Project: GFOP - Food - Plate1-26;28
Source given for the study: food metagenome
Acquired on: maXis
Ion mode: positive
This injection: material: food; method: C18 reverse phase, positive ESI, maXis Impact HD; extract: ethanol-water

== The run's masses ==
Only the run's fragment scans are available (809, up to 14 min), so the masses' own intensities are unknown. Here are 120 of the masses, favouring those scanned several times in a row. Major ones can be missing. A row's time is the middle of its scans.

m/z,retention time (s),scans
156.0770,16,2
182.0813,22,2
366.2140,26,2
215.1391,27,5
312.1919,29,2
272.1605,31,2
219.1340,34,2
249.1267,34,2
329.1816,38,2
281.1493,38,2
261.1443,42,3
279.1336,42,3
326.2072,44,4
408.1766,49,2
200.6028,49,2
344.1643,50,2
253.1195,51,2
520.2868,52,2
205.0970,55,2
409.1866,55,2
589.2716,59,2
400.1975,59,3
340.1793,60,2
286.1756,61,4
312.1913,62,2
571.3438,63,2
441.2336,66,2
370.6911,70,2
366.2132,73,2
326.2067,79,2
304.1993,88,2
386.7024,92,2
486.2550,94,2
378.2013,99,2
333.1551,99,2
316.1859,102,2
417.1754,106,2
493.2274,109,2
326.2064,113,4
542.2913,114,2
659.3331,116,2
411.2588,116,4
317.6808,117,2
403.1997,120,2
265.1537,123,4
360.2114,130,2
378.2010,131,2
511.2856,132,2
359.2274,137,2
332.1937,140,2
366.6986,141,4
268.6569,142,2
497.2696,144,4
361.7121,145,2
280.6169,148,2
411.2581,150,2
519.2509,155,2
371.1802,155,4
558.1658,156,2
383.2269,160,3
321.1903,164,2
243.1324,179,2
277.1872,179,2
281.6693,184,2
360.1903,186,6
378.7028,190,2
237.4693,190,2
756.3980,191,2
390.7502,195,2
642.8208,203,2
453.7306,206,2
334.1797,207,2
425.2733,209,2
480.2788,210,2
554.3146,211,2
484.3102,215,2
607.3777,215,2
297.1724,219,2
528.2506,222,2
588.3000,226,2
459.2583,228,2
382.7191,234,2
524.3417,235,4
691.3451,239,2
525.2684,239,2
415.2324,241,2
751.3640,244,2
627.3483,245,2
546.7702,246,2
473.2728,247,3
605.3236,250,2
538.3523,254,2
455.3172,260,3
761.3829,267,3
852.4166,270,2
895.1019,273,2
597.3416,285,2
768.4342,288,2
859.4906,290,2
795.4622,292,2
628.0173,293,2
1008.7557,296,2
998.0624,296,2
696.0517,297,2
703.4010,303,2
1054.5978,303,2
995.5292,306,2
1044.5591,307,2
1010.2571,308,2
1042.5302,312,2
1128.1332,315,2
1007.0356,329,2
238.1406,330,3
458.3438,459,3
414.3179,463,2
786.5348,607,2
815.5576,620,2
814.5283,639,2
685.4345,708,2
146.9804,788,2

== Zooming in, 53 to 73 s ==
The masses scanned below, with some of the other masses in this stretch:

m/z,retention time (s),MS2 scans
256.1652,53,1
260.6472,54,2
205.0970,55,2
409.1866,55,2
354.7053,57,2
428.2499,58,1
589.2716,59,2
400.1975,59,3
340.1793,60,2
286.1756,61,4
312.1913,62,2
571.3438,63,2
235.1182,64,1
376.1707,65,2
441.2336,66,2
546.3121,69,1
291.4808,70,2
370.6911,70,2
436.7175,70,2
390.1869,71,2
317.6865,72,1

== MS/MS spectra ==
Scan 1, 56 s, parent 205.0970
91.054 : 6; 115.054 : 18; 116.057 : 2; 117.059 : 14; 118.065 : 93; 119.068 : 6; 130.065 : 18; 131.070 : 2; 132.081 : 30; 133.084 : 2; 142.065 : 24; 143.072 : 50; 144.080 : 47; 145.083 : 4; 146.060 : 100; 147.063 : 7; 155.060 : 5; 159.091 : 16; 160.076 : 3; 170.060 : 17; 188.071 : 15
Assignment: Neutral formula C11H12N2O2 ([M+H]+); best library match Tryptophan, SMILES NC(Cc1c[nH]c2ccccc12)C(=O)O. (Indoles and derivatives).
Annotated peaks:
91.054 C7H7+
115.054 C9H7+ (loss of C2H6N2O2)
118.065 C8H8N+ (loss of C3H5NO2)
130.065 C9H8N+ indolylmethyl (quinolinium)
132.081 C9H10N+ (loss of C2H3NO2)
142.065 C10H8N+ (loss of CH5NO2)
143.072 C10H9N+•
144.080 C10H10N+ (loss of CH3NO2)
146.060 C9H8NO+ (loss of C2H5NO)
159.091 C10H11N2+ tryptophan immonium
170.060 C11H8NO+ (loss of H2O + NH3)
188.071 C11H10NO2+ (loss of NH3)

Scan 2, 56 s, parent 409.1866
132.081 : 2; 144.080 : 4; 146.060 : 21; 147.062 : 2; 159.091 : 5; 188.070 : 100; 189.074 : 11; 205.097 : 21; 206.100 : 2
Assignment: Appears at about the same time as scan 1, and together they fit one molecule, C11H12N2O2, as [M+H]+ there and [2M+H]+ here. The ion is then C22H25N4O4+.
Annotated peaks:
144.080 C10H10N+
146.060 C9H8NO+
159.091 C10H11N2+
188.070 C11H10NO2+
205.097 C11H13N2O2+

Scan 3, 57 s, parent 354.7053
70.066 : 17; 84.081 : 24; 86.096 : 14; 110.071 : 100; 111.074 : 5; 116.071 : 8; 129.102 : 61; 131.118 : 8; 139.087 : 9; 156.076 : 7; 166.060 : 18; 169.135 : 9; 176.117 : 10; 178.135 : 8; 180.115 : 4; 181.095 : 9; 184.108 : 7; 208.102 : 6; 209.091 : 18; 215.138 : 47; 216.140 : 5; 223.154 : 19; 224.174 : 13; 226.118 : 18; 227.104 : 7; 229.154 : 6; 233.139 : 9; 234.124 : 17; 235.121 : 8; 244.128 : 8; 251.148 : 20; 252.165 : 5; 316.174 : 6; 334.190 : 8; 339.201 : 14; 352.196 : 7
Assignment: Low-mass fragments fit 139.087 C7H11N2O+, 116.071 C5H10NO2+, 86.096 C5H12N+, 84.081 C5H10N+, 70.066 C4H8N+.

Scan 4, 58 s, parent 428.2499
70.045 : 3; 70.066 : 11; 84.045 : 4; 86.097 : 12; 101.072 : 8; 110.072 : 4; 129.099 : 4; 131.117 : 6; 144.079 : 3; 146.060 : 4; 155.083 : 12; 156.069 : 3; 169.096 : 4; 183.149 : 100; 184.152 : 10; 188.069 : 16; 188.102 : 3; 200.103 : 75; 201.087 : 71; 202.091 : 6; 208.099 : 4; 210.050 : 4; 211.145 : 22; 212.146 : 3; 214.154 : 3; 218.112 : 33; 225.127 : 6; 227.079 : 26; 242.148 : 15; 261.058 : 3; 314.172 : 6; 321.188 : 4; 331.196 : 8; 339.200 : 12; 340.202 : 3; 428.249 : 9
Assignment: [M+H]+ of C19H33N5O6; a weak lead is CC(C)CC(NC(=O)C1CCCN1)C(=O)NC(CCC(N)=O)C(=O)NC(C)C(=O)O or something close to it. (p = 0.53).
Annotated peaks:
70.066 C4H8N+
86.097 C5H12N+
101.072 C4H9N2O+
131.117 C6H15N2O+
146.060 C9H8NO+
183.149 C10H19N2O+
188.069 C11H10NO2+
200.103 C8H14N3O3+
201.087 C8H13N2O4+
211.145 C11H19N2O2+
218.112 C8H16N3O4+
225.127 C16H17O+
242.148 C11H20N3O3+
331.196 C14H27N4O5+ (loss of C5H7NO)
339.200 C16H27N4O4+ (loss of C3H7NO2)
428.249 C19H34N5O6+ (precursor)
Candidates for C19H33N5O6 [M+H]+, with the chance of each:
CC(C)CC(NC(=O)C1CCCN1)C(=O)NC(CCC(N)=O)C(=O)NC(C)C(=O)O, p=0.32
CCC(C)C(NC(=O)C1CCCN1)C(=O)NC(CCC(N)=O)C(=O)NC(C)C(=O)O, p=0.25
something else, p=0.43

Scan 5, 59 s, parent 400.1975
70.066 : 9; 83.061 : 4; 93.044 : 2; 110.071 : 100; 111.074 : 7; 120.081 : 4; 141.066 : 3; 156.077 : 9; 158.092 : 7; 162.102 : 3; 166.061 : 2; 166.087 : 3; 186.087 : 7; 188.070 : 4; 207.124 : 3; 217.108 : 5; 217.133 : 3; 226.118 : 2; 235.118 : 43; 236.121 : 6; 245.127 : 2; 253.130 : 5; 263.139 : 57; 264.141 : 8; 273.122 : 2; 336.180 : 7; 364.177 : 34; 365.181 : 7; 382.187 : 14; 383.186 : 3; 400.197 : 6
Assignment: [M+H]+ of C20H25N5O4; probably NC(Cc1cnc[nH]1)C(=O)N1CCCC1C(=O)NC(Cc1ccccc1)C(=O)O or a near isomer. (p = 0.76). Likely class: Polypeptides.
Annotated peaks:
70.066 C4H8N+
110.071 C5H8N3+
158.092 C6H12N3O2+
186.087 C7H12N3O3+
188.070 C11H10NO2+
217.108 C11H13N4O+
235.118 C11H15N4O2+
263.139 C14H19N2O3+
336.180 C19H22N5O+ (loss of CH2O2 + H2O)
364.177 C20H22N5O2+ (loss of 2 H2O)
382.187 C20H24N5O3+ (loss of H2O)
400.197 C20H26N5O4+ (precursor)

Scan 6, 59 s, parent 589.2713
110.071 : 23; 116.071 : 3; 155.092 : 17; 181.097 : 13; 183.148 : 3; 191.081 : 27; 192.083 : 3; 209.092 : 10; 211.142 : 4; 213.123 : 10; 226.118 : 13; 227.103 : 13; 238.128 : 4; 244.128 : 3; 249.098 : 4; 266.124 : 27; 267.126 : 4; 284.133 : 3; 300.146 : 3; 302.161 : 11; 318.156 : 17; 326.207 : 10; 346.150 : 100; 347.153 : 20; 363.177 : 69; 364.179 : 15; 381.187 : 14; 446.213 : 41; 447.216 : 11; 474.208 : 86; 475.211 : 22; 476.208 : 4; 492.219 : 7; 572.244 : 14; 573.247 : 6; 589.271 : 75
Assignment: Likely formula C26H36N8O8 ([M+H]+, ion C26H37N8O8+). (p = 0.82).
Annotated peaks:
110.071 C5H8N3+
155.092 C6H11N4O+
181.097 C9H13N2O2+
191.081 C10H11N2O2+
209.092 C10H13N2O3+
213.123 C10H17N2O3+
226.118 C10H16N3O3+
249.098 C11H13N4O3+
302.161 C15H20N5O2+
492.219 C21H30N7O7+ (loss of C5H7NO)
572.244 C26H34N7O8+ (loss of NH3)
589.271 C26H37N8O8+ (precursor)
Candidates for C26H36N8O8 [M+H]+, with the chance of each:
NC(=O)CCC(NC(=O)C(Cc1cnc[nH]1)NC(=O)C1CCCN1C(=O)C1CCC(=O)N1)C(=O)N1CCCC1C(=O)O (in silico), p=0.14
something else, p=0.86

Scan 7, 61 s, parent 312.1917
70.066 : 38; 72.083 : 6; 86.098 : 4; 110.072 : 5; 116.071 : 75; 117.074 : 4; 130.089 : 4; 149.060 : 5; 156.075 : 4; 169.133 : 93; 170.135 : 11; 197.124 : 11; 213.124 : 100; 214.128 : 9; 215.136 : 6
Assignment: Formula C15H25N3O4, ion [M+H]+. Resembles Val-pro-pro (CC(C)C(N)C(=O)N1CCCC1C(=O)N1CCCC1C(=O)O) but not peak for peak; possibly an isomer.
Annotated peaks:
70.066 C4H8N+
116.071 C5H10NO2+
169.133 C9H17N2O+
213.124 C10H17N2O3+ (loss of C5H9NO)

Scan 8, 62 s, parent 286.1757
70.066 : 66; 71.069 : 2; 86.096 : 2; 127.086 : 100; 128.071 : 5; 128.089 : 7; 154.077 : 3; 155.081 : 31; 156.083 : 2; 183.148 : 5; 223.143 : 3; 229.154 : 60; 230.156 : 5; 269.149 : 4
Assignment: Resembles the [M+H]+ spectrum of diprotin A (CCC(C)C(N)C(=O)N1CCCC1C(=O)NC(C(=O)O)C(C)CC, m/z 342.2387); the precursor differs by -C4H8. (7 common, 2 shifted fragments) That gives C13H23N3O4 ([M+H]+). The formula is firmer than the structure.
Annotated peaks:
70.066 C4H8N+
86.096 C5H12N+
127.086 C6H11N2O+
155.081 C7H11N2O2+
183.148 C10H19N2O+
229.154 C11H21N2O3+ (loss of C2H3NO)

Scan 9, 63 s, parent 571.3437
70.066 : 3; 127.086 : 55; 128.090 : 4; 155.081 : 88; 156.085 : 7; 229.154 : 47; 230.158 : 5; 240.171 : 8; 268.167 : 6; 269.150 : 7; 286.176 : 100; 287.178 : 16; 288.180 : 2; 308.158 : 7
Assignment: Comes out with scan 8, and the two masses fit one molecule, C13H23N3O4, as [M+H]+ there and [2M+H]+ here. So this ion is probably C26H47N6O8+.
Annotated peaks:
127.086 C6H11N2O+
155.081 C7H11N2O2+
229.154 C11H21N2O3+
286.176 C13H24N3O4+

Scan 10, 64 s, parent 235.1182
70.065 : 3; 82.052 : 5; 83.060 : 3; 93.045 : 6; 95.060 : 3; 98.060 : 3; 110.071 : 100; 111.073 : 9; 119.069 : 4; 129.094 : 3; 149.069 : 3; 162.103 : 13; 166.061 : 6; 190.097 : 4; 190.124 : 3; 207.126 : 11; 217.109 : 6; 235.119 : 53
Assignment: Ion formula C11H15N4O2+; adduct and structure open. (p = 1.00).
Annotated peaks:
93.045 C5H5N2+
110.071 C5H8N3+
166.061 C7H8N3O2+ (loss of C4H7N)
217.109 C11H13N4O+ (loss of H2O)
235.119 C11H15N4O2+ (precursor)

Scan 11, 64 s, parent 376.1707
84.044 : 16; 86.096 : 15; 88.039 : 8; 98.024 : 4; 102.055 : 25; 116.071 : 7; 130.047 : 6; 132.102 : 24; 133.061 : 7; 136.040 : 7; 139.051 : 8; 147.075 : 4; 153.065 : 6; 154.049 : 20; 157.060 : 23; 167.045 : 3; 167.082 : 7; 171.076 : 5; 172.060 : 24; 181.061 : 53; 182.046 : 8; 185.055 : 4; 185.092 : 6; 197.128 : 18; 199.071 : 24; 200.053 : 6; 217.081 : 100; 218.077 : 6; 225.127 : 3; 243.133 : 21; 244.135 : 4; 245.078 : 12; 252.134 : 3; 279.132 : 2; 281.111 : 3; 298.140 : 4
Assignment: Likely formula C15H25N3O8 ([M+H]+, ion C15H26N3O8+). (p = 0.96). Likely class: Polypeptides.
Annotated peaks:
84.044 C4H6NO+
86.096 C5H12N+
88.039 C3H6NO2+
98.024 C4H4NO2+
102.055 C4H8NO2+
116.071 C5H10NO2+
132.102 C6H14NO2+
133.061 C4H9N2O3+
136.040 C7H6NO2+
139.051 C6H7N2O2+
153.065 C7H9N2O2+
154.049 C7H8NO3+
157.060 C6H9N2O3+
167.082 C8H11N2O2+
171.076 C7H11N2O3+
172.060 C7H10NO4+
181.061 C8H9N2O3+
182.046 C8H8NO4+
185.055 C7H9N2O4+
185.092 C8H13N2O3+
197.128 C10H17N2O2+
199.071 C8H11N2O4+
217.081 C8H13N2O5+
218.077 C7H12N3O5+
243.133 C11H19N2O4+
245.078 C9H13N2O6+
Candidates for C15H25N3O8 [M+H]+, with the chance of each:
Asp-Glu-Leu, CC(C)CC(NC(=O)C(CCC(=O)O)NC(=O)C(N)CC(=O)O)C(=O)O, p=0.10
Asp-Glu-Ile, CCC(C)C(NC(=O)C(CCC(=O)O)NC(=O)C(N)CC(=O)O)C(=O)O, p=0.07
Glu-Asp-Ile, CCC(C)C(NC(=O)C(CC(=O)O)NC(=O)C(N)CCC(=O)O)C(=O)O, p=0.04
something else, p=0.79

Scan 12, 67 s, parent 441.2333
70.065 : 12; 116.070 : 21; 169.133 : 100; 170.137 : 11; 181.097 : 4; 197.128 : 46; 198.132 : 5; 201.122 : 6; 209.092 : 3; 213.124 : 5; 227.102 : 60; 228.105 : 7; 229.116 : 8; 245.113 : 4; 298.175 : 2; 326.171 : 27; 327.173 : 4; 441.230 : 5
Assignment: Likely formula C20H32N4O7 ([M+H]+, ion C20H33N4O7+). (p = 0.99). Likely class: Polypeptides.
Annotated peaks:
70.065 C4H8N+
116.070 C5H10NO2+
169.133 C9H17N2O+
197.128 C10H17N2O2+
201.122 C9H17N2O3+
213.124 C10H17N2O3+
227.102 C10H15N2O4+
229.116 C10H17N2O4+
245.113 C10H17N2O5+
326.171 C15H24N3O5+
441.230 C20H33N4O7+ (precursor)
Candidates for C20H32N4O7 [M+H]+, with the chance of each:
CC(C)C(NC(=O)C1CCCN1)C(=O)NC(CCC(=O)O)C(=O)N1CCCC1C(=O)O (in silico), p=0.22
something else, p=0.78

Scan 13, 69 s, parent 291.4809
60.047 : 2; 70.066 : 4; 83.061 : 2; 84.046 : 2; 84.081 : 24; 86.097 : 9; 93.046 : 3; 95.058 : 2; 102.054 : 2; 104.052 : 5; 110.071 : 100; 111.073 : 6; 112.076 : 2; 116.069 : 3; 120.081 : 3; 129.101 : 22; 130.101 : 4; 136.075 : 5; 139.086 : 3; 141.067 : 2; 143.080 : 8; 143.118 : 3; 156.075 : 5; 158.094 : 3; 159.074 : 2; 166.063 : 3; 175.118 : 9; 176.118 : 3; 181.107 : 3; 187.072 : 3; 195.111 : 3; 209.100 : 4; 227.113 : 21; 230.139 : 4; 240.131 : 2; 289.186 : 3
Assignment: Low-mass fragments fit 86.097 C5H12N+, 84.081 C5H10N+.

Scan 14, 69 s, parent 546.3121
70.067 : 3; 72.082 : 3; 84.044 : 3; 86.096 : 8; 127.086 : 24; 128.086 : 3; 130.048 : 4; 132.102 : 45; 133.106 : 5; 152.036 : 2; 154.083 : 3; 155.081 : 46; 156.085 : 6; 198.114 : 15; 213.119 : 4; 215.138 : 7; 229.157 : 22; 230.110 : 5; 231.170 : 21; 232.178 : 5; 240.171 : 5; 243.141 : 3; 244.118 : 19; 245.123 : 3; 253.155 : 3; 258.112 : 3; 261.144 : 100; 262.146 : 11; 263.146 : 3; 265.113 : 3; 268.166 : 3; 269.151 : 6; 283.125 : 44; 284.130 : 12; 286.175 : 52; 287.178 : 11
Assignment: Best ion formula, uncertain: C24H44N5O9+. The call may need more than this one scan. (p = 0.64).
Annotated peaks:
86.096 C5H12N+
127.086 C6H11N2O+
132.102 C6H14NO2+
155.081 C7H11N2O2+
198.114 C13H14N2+•
213.119 C5H17N4O5+
215.138 C10H19N2O3+
231.170 C11H23N2O3+
240.171 C12H22N3O2+
261.144 C11H21N2O5+
283.125 C8H19N4O7+
286.175 C13H24N3O4+

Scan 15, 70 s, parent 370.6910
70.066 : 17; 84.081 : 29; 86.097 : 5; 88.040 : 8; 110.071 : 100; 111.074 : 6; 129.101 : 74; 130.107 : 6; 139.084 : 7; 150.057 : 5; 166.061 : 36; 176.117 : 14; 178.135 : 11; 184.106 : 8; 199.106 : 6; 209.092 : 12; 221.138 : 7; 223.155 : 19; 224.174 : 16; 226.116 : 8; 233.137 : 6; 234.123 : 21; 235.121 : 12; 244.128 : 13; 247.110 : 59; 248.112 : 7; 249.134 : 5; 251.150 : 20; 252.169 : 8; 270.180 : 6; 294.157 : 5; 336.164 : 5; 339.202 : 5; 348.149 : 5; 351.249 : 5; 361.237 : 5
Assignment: Low-mass fragments fit 88.040 C3H6NO2+, 86.097 C5H12N+, 84.081 C5H10N+, 70.066 C4H8N+.

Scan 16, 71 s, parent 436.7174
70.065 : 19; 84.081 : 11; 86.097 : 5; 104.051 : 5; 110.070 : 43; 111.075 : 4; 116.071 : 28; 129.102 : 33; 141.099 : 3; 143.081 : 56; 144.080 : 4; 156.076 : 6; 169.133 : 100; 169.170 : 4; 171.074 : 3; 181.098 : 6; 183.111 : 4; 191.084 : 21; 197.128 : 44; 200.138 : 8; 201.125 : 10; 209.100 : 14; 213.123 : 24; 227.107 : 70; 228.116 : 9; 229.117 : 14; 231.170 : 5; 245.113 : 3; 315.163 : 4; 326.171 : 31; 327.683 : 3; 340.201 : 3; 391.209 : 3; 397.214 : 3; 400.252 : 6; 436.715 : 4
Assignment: Low-mass fragments fit 143.081 C6H11N2O2+, 116.071 C5H10NO2+, 84.081 C5H10N+, 70.065 C4H8N+.

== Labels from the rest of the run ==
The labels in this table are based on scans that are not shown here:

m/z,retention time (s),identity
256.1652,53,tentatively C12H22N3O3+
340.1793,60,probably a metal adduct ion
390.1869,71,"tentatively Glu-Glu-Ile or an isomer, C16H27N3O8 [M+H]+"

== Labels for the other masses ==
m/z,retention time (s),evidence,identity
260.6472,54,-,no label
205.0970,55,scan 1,"putatively Tryptophan, C11H12N2O2 [M+H]+"
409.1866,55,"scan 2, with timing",probably [2M+H]+ of the molecule that gives 205.0970 (putatively Tryptophan)
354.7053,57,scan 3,no label
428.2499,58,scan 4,"tentatively CC(C)CC(NC(=O)C1CCCN1)C(=O)NC(CCC(N)=O)C(=O)NC(C)C(=O)O or an isomer, C19H33N5O6 [M+H]+"
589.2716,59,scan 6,probably C26H36N8O8 [M+H]+
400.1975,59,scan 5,"likely NC(Cc1cnc[nH]1)C(=O)N1CCCC1C(=O)NC(Cc1ccccc1)C(=O)O or an isomer, C20H25N5O4 [M+H]+"
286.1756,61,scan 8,probably C13H23N3O4 [M+H]+
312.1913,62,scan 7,"tentatively Val-pro-pro or an isomer, C15H25N3O4 [M+H]+"
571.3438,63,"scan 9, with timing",probably [2M+H]+ of the molecule that gives 286.1756 (C13H23N3O4)
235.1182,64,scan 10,C11H15N4O2+
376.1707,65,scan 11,probably C15H25N3O8 [M+H]+
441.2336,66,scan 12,probably C20H32N4O7 [M+H]+
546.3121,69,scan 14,tentatively C24H44N5O9+
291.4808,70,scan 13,no label
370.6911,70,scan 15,no label
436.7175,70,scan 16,no label
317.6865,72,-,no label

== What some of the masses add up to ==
- At 55 s, 2 masses probably come from one molecule, putatively Tryptophan (C11H12N2O2): 205.0970 [M+H]+ and 409.1866 [2M+H]+.
- At 61 s, 2 masses probably come from one molecule, C13H23N3O4: 286.1756 [M+H]+ and 571.3438 [2M+H]+.